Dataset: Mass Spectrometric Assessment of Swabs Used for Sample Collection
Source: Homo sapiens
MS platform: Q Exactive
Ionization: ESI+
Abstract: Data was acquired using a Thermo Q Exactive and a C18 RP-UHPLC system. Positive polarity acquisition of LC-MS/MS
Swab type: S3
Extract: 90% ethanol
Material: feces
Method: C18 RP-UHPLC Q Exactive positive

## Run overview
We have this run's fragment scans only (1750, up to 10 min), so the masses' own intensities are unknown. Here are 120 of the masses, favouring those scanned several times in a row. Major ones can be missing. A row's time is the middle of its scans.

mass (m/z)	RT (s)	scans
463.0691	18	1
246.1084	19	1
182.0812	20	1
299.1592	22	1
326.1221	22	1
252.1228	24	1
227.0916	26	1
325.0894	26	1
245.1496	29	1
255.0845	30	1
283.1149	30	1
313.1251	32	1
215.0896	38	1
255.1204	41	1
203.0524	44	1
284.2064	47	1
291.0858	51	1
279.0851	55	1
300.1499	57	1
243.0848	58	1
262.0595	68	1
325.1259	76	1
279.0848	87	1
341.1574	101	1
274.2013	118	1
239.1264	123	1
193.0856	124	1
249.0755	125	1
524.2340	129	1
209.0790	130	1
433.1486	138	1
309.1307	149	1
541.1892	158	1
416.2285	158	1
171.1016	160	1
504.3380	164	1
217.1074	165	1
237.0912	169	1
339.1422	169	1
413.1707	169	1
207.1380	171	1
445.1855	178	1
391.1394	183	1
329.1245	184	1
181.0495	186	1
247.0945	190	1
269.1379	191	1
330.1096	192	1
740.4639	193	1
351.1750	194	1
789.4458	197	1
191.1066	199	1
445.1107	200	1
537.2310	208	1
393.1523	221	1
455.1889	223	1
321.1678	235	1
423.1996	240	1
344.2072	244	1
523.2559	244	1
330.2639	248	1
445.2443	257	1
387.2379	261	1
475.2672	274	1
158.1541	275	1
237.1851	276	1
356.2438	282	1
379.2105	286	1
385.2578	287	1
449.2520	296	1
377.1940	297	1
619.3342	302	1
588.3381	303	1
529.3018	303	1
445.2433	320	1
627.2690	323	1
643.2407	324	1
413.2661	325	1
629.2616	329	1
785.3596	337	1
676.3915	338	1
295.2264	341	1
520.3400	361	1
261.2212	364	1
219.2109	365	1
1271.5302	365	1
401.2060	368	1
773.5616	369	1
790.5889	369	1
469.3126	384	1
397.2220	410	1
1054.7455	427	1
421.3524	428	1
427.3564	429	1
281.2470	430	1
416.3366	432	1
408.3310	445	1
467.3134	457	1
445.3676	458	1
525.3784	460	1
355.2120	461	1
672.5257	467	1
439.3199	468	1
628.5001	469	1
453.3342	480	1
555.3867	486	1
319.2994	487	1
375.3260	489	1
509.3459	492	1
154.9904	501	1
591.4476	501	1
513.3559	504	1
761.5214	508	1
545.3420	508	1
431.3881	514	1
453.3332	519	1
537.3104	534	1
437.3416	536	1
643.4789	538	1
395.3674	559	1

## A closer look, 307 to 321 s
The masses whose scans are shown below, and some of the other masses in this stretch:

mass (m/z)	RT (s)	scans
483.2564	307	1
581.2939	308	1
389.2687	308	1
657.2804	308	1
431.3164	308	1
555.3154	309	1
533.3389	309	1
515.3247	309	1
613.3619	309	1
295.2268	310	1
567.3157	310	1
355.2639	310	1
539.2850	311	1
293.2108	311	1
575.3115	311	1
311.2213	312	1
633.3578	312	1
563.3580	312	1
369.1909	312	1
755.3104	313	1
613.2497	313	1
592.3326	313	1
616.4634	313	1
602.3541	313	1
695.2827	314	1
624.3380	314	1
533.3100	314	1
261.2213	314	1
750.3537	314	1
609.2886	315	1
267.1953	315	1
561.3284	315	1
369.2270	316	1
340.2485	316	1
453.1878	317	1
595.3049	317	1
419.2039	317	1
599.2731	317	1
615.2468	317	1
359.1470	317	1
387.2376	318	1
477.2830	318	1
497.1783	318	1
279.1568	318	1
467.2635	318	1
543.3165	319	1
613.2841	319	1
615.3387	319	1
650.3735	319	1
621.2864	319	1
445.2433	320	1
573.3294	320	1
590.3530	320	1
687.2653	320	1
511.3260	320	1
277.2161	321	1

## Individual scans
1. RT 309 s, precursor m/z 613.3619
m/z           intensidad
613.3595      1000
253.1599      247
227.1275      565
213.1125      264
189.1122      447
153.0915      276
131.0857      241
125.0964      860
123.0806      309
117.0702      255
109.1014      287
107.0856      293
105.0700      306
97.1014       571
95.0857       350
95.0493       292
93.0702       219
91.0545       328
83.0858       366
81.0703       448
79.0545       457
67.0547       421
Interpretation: Fragments with one fitting formula: 153.0915 C9H13O2+, 131.0857 C10H11+, 123.0806 C8H11O+, 117.0702 C9H9+, 109.1014 C8H13+, 107.0856 C8H11+, 105.0700 C8H9+, 97.1014 C7H13+, 95.0857 C7H11+, 95.0493 C6H7O+, 93.0702 C7H9+, 91.0545 C7H7+, 83.0858 C6H11+, 81.0703 C6H9+, 79.0545 C6H7+, 67.0547 C5H7+. No confident formula. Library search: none.

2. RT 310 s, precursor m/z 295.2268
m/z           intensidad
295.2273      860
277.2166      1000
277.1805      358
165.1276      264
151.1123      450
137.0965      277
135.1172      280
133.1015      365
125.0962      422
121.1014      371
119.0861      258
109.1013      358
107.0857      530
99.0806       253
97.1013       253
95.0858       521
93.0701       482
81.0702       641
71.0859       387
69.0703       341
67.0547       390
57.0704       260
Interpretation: Composition C18H31O3+; not identified further.
Peak formulas, by exact mass: 57.0704 = C4H9+ | 67.0547 = C5H7+ | 69.0703 = C5H9+ | 71.0859 = C5H11+ | 81.0702 = C6H9+ | 93.0701 = C7H9+ | 95.0858 = C7H11+ | 97.1013 = C7H13+ | 99.0806 = C6H11O+ | 107.0857 = C8H11+ | 109.1013 = C8H13+ | 119.0861 = C9H11+ | 133.1015 = C10H13+ | 135.1172 = C10H15+ | 137.0965 = C9H13O+ | 151.1123 = C10H15O+ | 165.1276 = C11H17O+ | 277.2166 = C18H29O2+ loss of H2O | 295.2273 = C18H31O3+ (precursor)

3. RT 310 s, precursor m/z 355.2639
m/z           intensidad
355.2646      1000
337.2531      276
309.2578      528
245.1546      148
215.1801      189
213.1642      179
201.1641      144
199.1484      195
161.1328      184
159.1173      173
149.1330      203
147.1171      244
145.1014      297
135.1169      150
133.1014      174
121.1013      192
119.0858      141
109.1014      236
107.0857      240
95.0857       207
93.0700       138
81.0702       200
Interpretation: Composition C24H35O2+; not identified further. Likely class: Steroids and steroid derivatives.
Peak formulas, by exact mass: 81.0702 = C6H9+ | 93.0700 = C7H9+ | 95.0857 = C7H11+ | 107.0857 = C8H11+ | 109.1014 = C8H13+ | 119.0858 = C9H11+ | 133.1014 = C10H13+ | 135.1169 = C10H15+ | 145.1014 = C11H13+ | 147.1171 = C11H15+ | 149.1330 = C11H17+ | 159.1173 = C12H15+ | 161.1328 = C12H17+ | 199.1484 = C15H19+ | 201.1641 = C15H21+ | 213.1642 = C16H21+ | 215.1801 = C16H23+ | 245.1546 = C16H21O2+ | 309.2578 = C23H33+ loss of CH2O2 | 337.2531 = C24H33O+ loss of H2O | 355.2646 = C24H35O2+ (precursor)

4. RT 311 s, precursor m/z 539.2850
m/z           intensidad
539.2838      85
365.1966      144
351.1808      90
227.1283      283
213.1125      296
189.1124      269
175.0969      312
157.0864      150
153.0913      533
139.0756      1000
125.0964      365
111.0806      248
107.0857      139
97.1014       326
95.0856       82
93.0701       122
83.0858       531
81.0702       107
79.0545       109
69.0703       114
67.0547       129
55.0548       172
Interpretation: Composition C28H43O10+; not identified further.
Peak formulas, by exact mass: 55.0548 = C4H7+ | 67.0547 = C5H7+ | 69.0703 = C5H9+ | 79.0545 = C6H7+ | 81.0702 = C6H9+ | 83.0858 = C6H11+ | 93.0701 = C7H9+ | 95.0856 = C7H11+ | 97.1014 = C7H13+ | 107.0857 = C8H11+ | 111.0806 = C7H11O+ | 139.0756 = C8H11O2+ | 153.0913 = C9H13O2+ | 157.0864 = C8H13O3+ | 175.0969 = C8H15O4+ | 189.1124 = C9H17O4+ | 213.1125 = C11H17O4+ | 227.1283 = C12H19O4+ | 351.1808 = C19H27O6+ | 365.1966 = C20H29O6+ | 539.2838 = C28H43O10+ (precursor)

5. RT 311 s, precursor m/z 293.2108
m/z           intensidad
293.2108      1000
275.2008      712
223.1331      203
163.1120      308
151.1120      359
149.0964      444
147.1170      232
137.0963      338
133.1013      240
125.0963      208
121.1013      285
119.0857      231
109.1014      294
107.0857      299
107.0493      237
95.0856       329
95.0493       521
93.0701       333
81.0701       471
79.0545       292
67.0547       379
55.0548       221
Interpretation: Composition C18H29O3+; not identified further.
Peak formulas, by exact mass: 55.0548 = C4H7+ | 67.0547 = C5H7+ | 79.0545 = C6H7+ | 81.0701 = C6H9+ | 93.0701 = C7H9+ | 95.0493 = C6H7O+ | 95.0856 = C7H11+ | 107.0493 = C7H7O+ | 107.0857 = C8H11+ | 109.1014 = C8H13+ | 119.0857 = C9H11+ | 133.1013 = C10H13+ | 137.0963 = C9H13O+ | 147.1170 = C11H15+ | 149.0964 = C10H13O+ | 151.1120 = C10H15O+ | 163.1120 = C11H15O+ | 223.1331 = C13H19O3+ loss of C5H10 | 275.2008 = C18H27O2+ loss of H2O | 293.2108 = C18H29O3+ (precursor)

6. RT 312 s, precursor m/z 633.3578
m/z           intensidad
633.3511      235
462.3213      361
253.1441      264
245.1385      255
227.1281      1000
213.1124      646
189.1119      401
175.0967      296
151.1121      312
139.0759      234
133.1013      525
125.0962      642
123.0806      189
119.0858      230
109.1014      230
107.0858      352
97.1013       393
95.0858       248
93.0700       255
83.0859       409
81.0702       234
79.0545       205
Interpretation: Ion formula probably C30H53N2O12+. This ion alone may not settle the call.
Peak formulas, by exact mass: 79.0545 = C6H7+ | 81.0702 = C6H9+ | 83.0859 = C6H11+ | 93.0700 = C7H9+ | 95.0858 = C7H11+ | 97.1013 = C7H13+ | 107.0858 = C8H11+ | 109.1014 = C8H13+ | 119.0858 = C9H11+ | 123.0806 = C8H11O+ | 133.1013 = C10H13+ | 139.0759 = C8H11O2+ | 151.1121 = C10H15O+ | 175.0967 = C8H15O4+ | 189.1119 = C9H17O4+ | 213.1124 = C11H17O4+ | 227.1281 = C12H19O4+ | 245.1385 = C12H21O5+ | 253.1441 = C14H21O4+ | 462.3213 = C27H44NO5+

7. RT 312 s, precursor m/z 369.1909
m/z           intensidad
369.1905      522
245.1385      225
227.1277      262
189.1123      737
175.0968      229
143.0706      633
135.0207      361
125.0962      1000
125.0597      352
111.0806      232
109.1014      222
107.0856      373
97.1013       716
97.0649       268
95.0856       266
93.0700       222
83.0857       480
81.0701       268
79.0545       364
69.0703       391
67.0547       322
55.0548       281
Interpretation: Ion formula probably C19H29O7+.
Peak formulas, by exact mass: 55.0548 = C4H7+ | 67.0547 = C5H7+ | 69.0703 = C5H9+ | 79.0545 = C6H7+ | 81.0701 = C6H9+ | 83.0857 = C6H11+ | 93.0700 = C7H9+ | 95.0856 = C7H11+ | 97.0649 = C6H9O+ | 97.1013 = C7H13+ | 107.0856 = C8H11+ | 109.1014 = C8H13+ | 111.0806 = C7H11O+ | 125.0597 = C7H9O2+ | 143.0706 = C7H11O3+ | 175.0968 = C8H15O4+ | 189.1123 = C9H17O4+ | 227.1277 = C12H19O4+ | 245.1385 = C12H21O5+ | 369.1905 = C19H29O7+ (precursor)

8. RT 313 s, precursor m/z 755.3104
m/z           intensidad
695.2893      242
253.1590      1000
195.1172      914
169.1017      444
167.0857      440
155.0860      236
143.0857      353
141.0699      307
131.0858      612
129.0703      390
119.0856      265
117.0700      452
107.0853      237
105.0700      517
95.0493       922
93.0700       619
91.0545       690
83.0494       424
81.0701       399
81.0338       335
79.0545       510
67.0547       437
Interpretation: Ion formula probably C34H52NaO17+. This ion alone may not settle the call.
Peak formulas, by exact mass: 67.0547 = C5H7+ | 79.0545 = C6H7+ | 81.0338 = C5H5O+ | 81.0701 = C6H9+ | 83.0494 = C5H7O+ | 91.0545 = C7H7+ | 93.0700 = C7H9+ | 95.0493 = C6H7O+ | 105.0700 = C8H9+ | 107.0853 = C8H11+ | 117.0700 = C9H9+ | 119.0856 = C9H11+ | 129.0703 = C10H9+ | 131.0858 = C10H11+ | 141.0699 = C11H9+ | 143.0857 = C11H11+ | 155.0860 = C12H11+ | 167.0857 = C13H11+ | 169.1017 = C13H13+ | 195.1172 = C15H15+ | 253.1590 = C18H21O+ | 695.2893 = C32H48NaO15+ loss of C2H4O2

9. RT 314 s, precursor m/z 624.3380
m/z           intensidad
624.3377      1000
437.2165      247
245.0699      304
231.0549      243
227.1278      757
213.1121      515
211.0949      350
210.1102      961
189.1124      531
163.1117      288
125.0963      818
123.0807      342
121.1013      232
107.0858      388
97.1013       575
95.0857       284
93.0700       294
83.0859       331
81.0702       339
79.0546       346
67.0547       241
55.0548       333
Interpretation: Ion formula probably C32H50NO11+.
Peak formulas, by exact mass: 55.0548 = C4H7+ | 67.0547 = C5H7+ | 79.0546 = C6H7+ | 81.0702 = C6H9+ | 83.0859 = C6H11+ | 93.0700 = C7H9+ | 95.0857 = C7H11+ | 97.1013 = C7H13+ | 107.0858 = C8H11+ | 123.0807 = C8H11O+ | 163.1117 = C11H15O+ | 189.1124 = C9H17O4+ | 213.1121 = C11H17O4+ | 227.1278 = C12H19O4+ | 437.2165 = C23H33O8+ | 624.3377 = C32H50NO11+ (precursor)

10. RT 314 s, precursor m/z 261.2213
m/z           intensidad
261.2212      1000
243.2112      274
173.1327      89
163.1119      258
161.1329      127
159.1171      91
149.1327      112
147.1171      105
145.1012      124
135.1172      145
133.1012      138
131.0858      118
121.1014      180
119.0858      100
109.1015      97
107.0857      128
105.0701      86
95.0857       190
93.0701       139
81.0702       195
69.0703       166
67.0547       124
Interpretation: Composition C18H29O+; not identified further.
Peak formulas, by exact mass: 67.0547 = C5H7+ | 69.0703 = C5H9+ | 81.0702 = C6H9+ | 93.0701 = C7H9+ | 95.0857 = C7H11+ | 105.0701 = C8H9+ | 107.0857 = C8H11+ | 109.1015 = C8H13+ | 119.0858 = C9H11+ | 131.0858 = C10H11+ | 133.1012 = C10H13+ | 135.1172 = C10H15+ | 145.1012 = C11H13+ | 147.1171 = C11H15+ | 149.1327 = C11H17+ | 159.1171 = C12H15+ | 161.1329 = C12H17+ | 163.1119 = C11H15O+ loss of C7H14 | 173.1327 = C13H17+ loss of C5H12O | 243.2112 = C18H27+ loss of H2O | 261.2212 = C18H29O+ (precursor)

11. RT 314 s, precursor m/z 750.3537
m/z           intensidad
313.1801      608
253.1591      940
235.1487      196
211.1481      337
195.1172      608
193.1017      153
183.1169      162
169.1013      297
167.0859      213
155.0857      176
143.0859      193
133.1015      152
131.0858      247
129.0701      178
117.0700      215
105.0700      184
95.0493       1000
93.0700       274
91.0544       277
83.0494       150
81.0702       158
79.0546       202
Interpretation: C34H56NO17+; most likely C34H52O17 as [M+NH4]+. No structure assigned.
Peak formulas, by exact mass: 79.0546 = C6H7+ | 81.0702 = C6H9+ | 83.0494 = C5H7O+ | 91.0544 = C7H7+ | 93.0700 = C7H9+ | 95.0493 = C6H7O+ | 105.0700 = C8H9+ | 117.0700 = C9H9+ | 129.0701 = C10H9+ | 131.0858 = C10H11+ | 133.1015 = C10H13+ | 143.0859 = C11H11+ | 155.0857 = C12H11+ | 167.0859 = C13H11+ | 169.1013 = C13H13+ | 183.1169 = C14H15+ | 193.1017 = C15H13+ | 195.1172 = C15H15+ | 211.1481 = C16H19+ | 235.1487 = C18H19+ | 253.1591 = C18H21O+ | 313.1801 = C20H25O3+

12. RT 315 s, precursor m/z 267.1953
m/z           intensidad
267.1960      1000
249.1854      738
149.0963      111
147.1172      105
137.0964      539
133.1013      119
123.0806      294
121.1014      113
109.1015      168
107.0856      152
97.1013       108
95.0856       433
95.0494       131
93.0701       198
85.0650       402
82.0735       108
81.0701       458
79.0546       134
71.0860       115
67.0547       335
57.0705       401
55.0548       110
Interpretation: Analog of FA 18:3;O; mass difference -28.0313, -C2H4. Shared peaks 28, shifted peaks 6. So [M+H]+ of C16H26O3. Most simply C2H4 fewer (chain two carbons shorter), position undetermined. The link is tentative.
Peak formulas, by exact mass: 55.0548 = C4H7+ | 57.0705 = C4H9+ | 67.0547 = C5H7+ | 71.0860 = C5H11+ | 79.0546 = C6H7+ | 81.0701 = C6H9+ | 85.0650 = C5H9O+ | 93.0701 = C7H9+ | 95.0494 = C6H7O+ | 95.0856 = C7H11+ | 97.1013 = C7H13+ | 107.0856 = C8H11+ | 109.1015 = C8H13+ | 123.0806 = C8H11O+ | 133.1013 = C10H13+ | 137.0964 = C9H13O+ | 147.1172 = C11H15+ | 249.1854 = C16H25O2+ loss of H2O | 267.1960 = C16H27O3+ (precursor)

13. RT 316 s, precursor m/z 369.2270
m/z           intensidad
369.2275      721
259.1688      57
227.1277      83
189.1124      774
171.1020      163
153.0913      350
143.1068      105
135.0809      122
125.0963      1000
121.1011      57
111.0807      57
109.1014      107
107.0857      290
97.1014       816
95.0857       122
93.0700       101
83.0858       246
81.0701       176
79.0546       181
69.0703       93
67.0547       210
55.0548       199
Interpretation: Composition C20H33O6+; not identified further.
Peak formulas, by exact mass: 55.0548 = C4H7+ | 67.0547 = C5H7+ | 69.0703 = C5H9+ | 79.0546 = C6H7+ | 81.0701 = C6H9+ | 83.0858 = C6H11+ | 93.0700 = C7H9+ | 95.0857 = C7H11+ | 97.1014 = C7H13+ | 107.0857 = C8H11+ | 109.1014 = C8H13+ | 111.0807 = C7H11O+ | 135.0809 = C9H11O+ | 143.1068 = C8H15O2+ | 153.0913 = C9H13O2+ | 171.1020 = C9H15O3+ | 189.1124 = C9H17O4+ | 227.1277 = C12H19O4+ | 259.1688 = C17H23O2+ | 369.2275 = C20H33O6+ (precursor)

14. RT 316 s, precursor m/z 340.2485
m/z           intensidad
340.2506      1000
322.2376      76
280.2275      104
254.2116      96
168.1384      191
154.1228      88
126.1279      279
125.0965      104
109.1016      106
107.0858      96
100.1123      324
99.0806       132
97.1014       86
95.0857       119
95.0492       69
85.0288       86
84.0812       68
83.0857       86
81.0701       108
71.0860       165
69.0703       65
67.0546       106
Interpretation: Composition C19H34NO4+; not identified further.
Peak formulas, by exact mass: 67.0546 = C5H7+ | 69.0703 = C5H9+ | 71.0860 = C5H11+ | 81.0701 = C6H9+ | 83.0857 = C6H11+ | 84.0812 = C5H10N+ | 85.0288 = C4H5O2+ | 95.0492 = C6H7O+ | 95.0857 = C7H11+ | 97.1014 = C7H13+ | 99.0806 = C6H11O+ | 100.1123 = C6H14N+ | 107.0858 = C8H11+ | 109.1016 = C8H13+ | 126.1279 = C8H16N+ | 154.1228 = C9H16NO+ | 168.1384 = C10H18NO+ | 254.2116 = C15H28NO2+ loss of C4H6O2 | 280.2275 = C17H30NO2+ loss of C2H4O2 | 322.2376 = C19H32NO3+ loss of H2O | 340.2506 = C19H34NO4+ (precursor)

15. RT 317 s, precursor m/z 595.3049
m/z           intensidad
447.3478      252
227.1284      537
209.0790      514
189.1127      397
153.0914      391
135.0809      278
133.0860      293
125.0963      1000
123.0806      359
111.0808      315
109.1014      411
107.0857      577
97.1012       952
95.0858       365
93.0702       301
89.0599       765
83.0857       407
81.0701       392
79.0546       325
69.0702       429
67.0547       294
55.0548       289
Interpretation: Fragments with one fitting formula: 153.0914 C9H13O2+, 135.0809 C9H11O+, 133.0860 C6H13O3+, 123.0806 C8H11O+, 111.0808 C7H11O+, 109.1014 C8H13+, 107.0857 C8H11+, 97.1012 C7H13+, 95.0858 C7H11+, 93.0702 C7H9+, 89.0599 C4H9O2+, 83.0857 C6H11+, 81.0701 C6H9+, 79.0546 C6H7+, 69.0702 C5H9+, 67.0547 C5H7+, 55.0548 C4H7+. No confident formula. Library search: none.

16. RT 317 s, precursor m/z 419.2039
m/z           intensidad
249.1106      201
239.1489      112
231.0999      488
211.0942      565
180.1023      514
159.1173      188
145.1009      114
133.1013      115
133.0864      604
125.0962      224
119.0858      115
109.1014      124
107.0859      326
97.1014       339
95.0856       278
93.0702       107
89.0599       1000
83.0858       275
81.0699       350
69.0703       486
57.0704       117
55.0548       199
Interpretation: Fragments with one fitting formula: 159.1173 C12H15+, 145.1009 C11H13+, 133.1013 C10H13+, 133.0864 C6H13O3+, 119.0858 C9H11+, 109.1014 C8H13+, 107.0859 C8H11+, 97.1014 C7H13+, 95.0856 C7H11+, 93.0702 C7H9+, 89.0599 C4H9O2+, 83.0858 C6H11+, 81.0699 C6H9+, 69.0703 C5H9+, 57.0704 C4H9+, 55.0548 C4H7+. Formula candidates: C21H32NaO7+ 0.26. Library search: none.

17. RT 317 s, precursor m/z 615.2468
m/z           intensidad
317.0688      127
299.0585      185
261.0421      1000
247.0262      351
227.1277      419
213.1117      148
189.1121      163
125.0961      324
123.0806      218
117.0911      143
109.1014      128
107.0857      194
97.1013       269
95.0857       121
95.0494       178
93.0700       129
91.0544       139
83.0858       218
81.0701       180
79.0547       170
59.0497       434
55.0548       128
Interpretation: Fragments with one fitting formula: 123.0806 C8H11O+, 117.0911 C6H13O2+, 109.1014 C8H13+, 107.0857 C8H11+, 97.1013 C7H13+, 95.0857 C7H11+, 95.0494 C6H7O+, 93.0700 C7H9+, 91.0544 C7H7+, 83.0858 C6H11+, 81.0701 C6H9+, 79.0547 C6H7+, 59.0497 C3H7O+, 55.0548 C4H7+. No confident formula. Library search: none.

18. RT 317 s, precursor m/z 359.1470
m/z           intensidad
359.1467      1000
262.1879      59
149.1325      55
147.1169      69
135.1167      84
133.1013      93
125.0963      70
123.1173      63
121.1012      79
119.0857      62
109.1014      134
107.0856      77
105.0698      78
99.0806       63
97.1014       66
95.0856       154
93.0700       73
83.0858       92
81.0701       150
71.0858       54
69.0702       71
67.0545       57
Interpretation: Ion formula probably C18H24NaO6+. A better scan would help confirm this.
Peak formulas, by exact mass: 67.0545 = C5H7+ | 69.0702 = C5H9+ | 71.0858 = C5H11+ | 81.0701 = C6H9+ | 83.0858 = C6H11+ | 93.0700 = C7H9+ | 95.0856 = C7H11+ | 97.1014 = C7H13+ | 99.0806 = C6H11O+ | 105.0698 = C8H9+ | 107.0856 = C8H11+ | 109.1014 = C8H13+ | 119.0857 = C9H11+ | 123.1173 = C9H15+ | 133.1013 = C10H13+ | 135.1167 = C10H15+ | 147.1169 = C11H15+ | 149.1325 = C11H17+ | 359.1467 = C18H24NaO6+ (precursor)

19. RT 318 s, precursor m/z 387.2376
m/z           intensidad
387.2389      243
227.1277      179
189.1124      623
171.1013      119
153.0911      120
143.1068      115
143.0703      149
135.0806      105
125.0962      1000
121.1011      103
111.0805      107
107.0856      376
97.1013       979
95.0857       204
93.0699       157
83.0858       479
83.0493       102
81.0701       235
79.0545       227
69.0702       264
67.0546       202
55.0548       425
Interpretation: C20H35O7+; most likely C20H34O7 as [M+H]+. No structure assigned.
Peak formulas, by exact mass: 55.0548 = C4H7+ | 67.0546 = C5H7+ | 69.0702 = C5H9+ | 79.0545 = C6H7+ | 81.0701 = C6H9+ | 83.0493 = C5H7O+ | 83.0858 = C6H11+ | 93.0699 = C7H9+ | 95.0857 = C7H11+ | 97.1013 = C7H13+ | 107.0856 = C8H11+ | 111.0805 = C7H11O+ | 135.0806 = C9H11O+ | 143.0703 = C7H11O3+ | 143.1068 = C8H15O2+ | 153.0911 = C9H13O2+ | 171.1013 = C9H15O3+ | 189.1124 = C9H17O4+ | 227.1277 = C12H19O4+ | 387.2389 = C20H35O7+ (precursor)
Structure candidates for C20H34O7 [M+H]+, most likely first: CCOC(=O)CCCCCCCC(=O)OC(=O)CCCCCCCC(=O)O (in silico) 0.14 | something else 0.86

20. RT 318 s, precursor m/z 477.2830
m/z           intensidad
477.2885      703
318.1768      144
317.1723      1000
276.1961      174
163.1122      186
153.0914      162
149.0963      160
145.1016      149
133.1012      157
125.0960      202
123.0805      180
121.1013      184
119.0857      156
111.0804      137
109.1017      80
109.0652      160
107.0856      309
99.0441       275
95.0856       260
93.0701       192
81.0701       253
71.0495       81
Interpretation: Fragments with one fitting formula: 163.1122 C11H15O+, 153.0914 C9H13O2+, 149.0963 C10H13O+, 145.1016 C11H13+, 133.1012 C10H13+, 123.0805 C8H11O+, 119.0857 C9H11+, 111.0804 C7H11O+, 109.1017 C8H13+, 109.0652 C7H9O+, 107.0856 C8H11+, 99.0441 C5H7O2+, 95.0856 C7H11+, 93.0701 C7H9+, 81.0701 C6H9+, 71.0495 C4H7O+. Formula candidates: C25H42NaO7+ 0.08. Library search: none.

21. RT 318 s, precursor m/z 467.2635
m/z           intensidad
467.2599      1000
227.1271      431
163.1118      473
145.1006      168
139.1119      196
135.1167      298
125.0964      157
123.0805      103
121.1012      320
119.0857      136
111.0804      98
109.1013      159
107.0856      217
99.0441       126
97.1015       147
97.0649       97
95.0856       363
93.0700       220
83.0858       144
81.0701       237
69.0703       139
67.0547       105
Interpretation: Ion formula probably C23H40NaO8+. The call may need more than this one scan.
Peak formulas, by exact mass: 67.0547 = C5H7+ | 69.0703 = C5H9+ | 81.0701 = C6H9+ | 83.0858 = C6H11+ | 93.0700 = C7H9+ | 95.0856 = C7H11+ | 97.0649 = C6H9O+ | 97.1015 = C7H13+ | 99.0441 = C5H7O2+ | 107.0856 = C8H11+ | 109.1013 = C8H13+ | 111.0804 = C7H11O+ | 119.0857 = C9H11+ | 123.0805 = C8H11O+ | 135.1167 = C10H15+ | 139.1119 = C9H15O+ | 145.1006 = C11H13+ | 163.1118 = C11H15O+ | 227.1271 = C12H19O4+ | 467.2599 = C23H40NaO8+ (precursor)

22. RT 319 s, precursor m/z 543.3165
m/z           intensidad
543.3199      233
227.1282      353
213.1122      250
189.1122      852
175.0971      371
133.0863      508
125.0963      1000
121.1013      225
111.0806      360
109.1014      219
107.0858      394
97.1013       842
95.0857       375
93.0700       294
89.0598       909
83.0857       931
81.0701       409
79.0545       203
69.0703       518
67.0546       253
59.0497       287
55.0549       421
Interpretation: Composition C28H47O10+; not identified further. This ion alone may not settle the call.
Peak formulas, by exact mass: 55.0549 = C4H7+ | 59.0497 = C3H7O+ | 67.0546 = C5H7+ | 69.0703 = C5H9+ | 79.0545 = C6H7+ | 81.0701 = C6H9+ | 83.0857 = C6H11+ | 89.0598 = C4H9O2+ | 93.0700 = C7H9+ | 95.0857 = C7H11+ | 97.1013 = C7H13+ | 107.0858 = C8H11+ | 109.1014 = C8H13+ | 111.0806 = C7H11O+ | 133.0863 = C6H13O3+ | 175.0971 = C8H15O4+ | 189.1122 = C9H17O4+ | 213.1122 = C11H17O4+ | 227.1282 = C12H19O4+ | 543.3199 = C28H47O10+ (precursor)

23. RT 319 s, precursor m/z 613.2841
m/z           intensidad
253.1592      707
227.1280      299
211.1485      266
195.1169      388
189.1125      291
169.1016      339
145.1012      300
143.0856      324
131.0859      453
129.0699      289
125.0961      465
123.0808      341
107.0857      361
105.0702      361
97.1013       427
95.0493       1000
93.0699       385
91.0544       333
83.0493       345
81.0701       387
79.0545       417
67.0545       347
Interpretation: Fragments with one fitting formula: 169.1016 C13H13+, 145.1012 C11H13+, 143.0856 C11H11+, 131.0859 C10H11+, 129.0699 C10H9+, 123.0808 C8H11O+, 107.0857 C8H11+, 105.0702 C8H9+, 97.1013 C7H13+, 95.0493 C6H7O+, 93.0699 C7H9+, 91.0544 C7H7+, 83.0493 C5H7O+, 81.0701 C6H9+, 79.0545 C6H7+, 67.0545 C5H7+. Formula candidates: C30H45O13+ 0.45. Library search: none.

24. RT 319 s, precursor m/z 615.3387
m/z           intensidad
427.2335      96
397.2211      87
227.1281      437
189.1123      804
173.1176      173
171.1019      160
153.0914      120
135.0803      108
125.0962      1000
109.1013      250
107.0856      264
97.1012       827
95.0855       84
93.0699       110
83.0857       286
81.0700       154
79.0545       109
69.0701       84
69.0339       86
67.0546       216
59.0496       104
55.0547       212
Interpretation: Fragments with one fitting formula: 173.1176 C9H17O3+, 171.1019 C9H15O3+, 153.0914 C9H13O2+, 135.0803 C9H11O+, 109.1013 C8H13+, 107.0856 C8H11+, 97.1012 C7H13+, 95.0855 C7H11+, 93.0699 C7H9+, 83.0857 C6H11+, 81.0700 C6H9+, 79.0545 C6H7+, 69.0701 C5H9+, 69.0339 C4H5O+, 67.0546 C5H7+, 59.0496 C3H7O+, 55.0547 C4H7+. Formula candidates: C31H51O12+ 0.25. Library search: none.

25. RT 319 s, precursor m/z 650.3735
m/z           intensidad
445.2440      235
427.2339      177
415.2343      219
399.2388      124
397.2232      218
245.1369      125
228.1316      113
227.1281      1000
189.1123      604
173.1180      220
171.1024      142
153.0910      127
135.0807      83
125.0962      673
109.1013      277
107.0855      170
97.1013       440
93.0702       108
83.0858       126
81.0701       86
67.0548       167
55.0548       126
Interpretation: Ion formula probably C31H56NO13+.
Peak formulas, by exact mass: 55.0548 = C4H7+ | 67.0548 = C5H7+ | 81.0701 = C6H9+ | 83.0858 = C6H11+ | 93.0702 = C7H9+ | 97.1013 = C7H13+ | 107.0855 = C8H11+ | 109.1013 = C8H13+ | 135.0807 = C9H11O+ | 153.0910 = C9H13O2+ | 171.1024 = C9H15O3+ | 173.1180 = C9H17O3+ | 189.1123 = C9H17O4+ | 227.1281 = C12H19O4+ | 397.2232 = C21H33O7+ | 399.2388 = C21H35O7+ | 415.2343 = C21H35O8+ | 427.2339 = C22H35O8+ | 445.2440 = C22H37O9+

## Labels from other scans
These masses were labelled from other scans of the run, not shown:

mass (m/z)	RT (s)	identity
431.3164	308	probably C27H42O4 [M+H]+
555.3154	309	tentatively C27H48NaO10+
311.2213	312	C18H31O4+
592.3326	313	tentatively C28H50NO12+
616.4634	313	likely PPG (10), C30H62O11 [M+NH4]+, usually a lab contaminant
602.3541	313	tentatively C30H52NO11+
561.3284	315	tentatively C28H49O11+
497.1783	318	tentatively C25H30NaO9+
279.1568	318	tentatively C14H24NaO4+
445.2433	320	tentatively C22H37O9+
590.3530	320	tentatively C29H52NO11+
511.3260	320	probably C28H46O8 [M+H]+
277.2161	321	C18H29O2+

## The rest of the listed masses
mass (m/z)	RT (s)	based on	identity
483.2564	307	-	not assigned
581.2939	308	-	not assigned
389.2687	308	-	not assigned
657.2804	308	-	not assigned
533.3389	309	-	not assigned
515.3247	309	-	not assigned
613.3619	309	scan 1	not assigned
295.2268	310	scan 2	C18H31O3+
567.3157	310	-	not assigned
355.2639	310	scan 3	C24H35O2+
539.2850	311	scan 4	C28H43O10+
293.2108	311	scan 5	C18H29O3+
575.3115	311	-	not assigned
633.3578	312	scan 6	tentatively C30H53N2O12+
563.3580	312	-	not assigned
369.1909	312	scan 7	tentatively C19H29O7+
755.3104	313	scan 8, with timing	probably [M+Na]+ of the molecule that gives 750.3537 (C34H52O17)
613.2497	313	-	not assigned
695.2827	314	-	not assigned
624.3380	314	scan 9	tentatively C32H50NO11+
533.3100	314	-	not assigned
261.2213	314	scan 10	C18H29O+
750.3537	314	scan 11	probably C34H52O17 [M+NH4]+
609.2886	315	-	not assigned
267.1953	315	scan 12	probably C16H26O3 [M+H]+
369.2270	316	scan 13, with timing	probably [M+H-H2O]+ of the molecule that gives 387.2376 (C20H34O7)
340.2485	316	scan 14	C19H34NO4+
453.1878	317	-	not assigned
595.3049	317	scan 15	not assigned
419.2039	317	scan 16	not assigned
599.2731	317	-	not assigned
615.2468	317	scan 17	not assigned
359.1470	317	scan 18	tentatively C18H24NaO6+
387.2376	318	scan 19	probably C20H34O7 [M+H]+
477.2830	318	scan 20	not assigned
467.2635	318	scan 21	tentatively C23H40NaO8+
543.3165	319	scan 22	probably C28H47O10+
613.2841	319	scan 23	not assigned
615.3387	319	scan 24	not assigned
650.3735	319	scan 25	tentatively C31H56NO13+
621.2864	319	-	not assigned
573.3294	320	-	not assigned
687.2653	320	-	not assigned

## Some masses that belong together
- At 314 s, 2 masses probably come from one molecule, C34H52O17: 750.3537 [M+NH4]+ and 755.3104 [M+Na]+.
- At 318 s, 2 masses probably come from one molecule, C20H34O7: 387.2376 [M+H]+ and 369.2270 [M+H-H2O]+.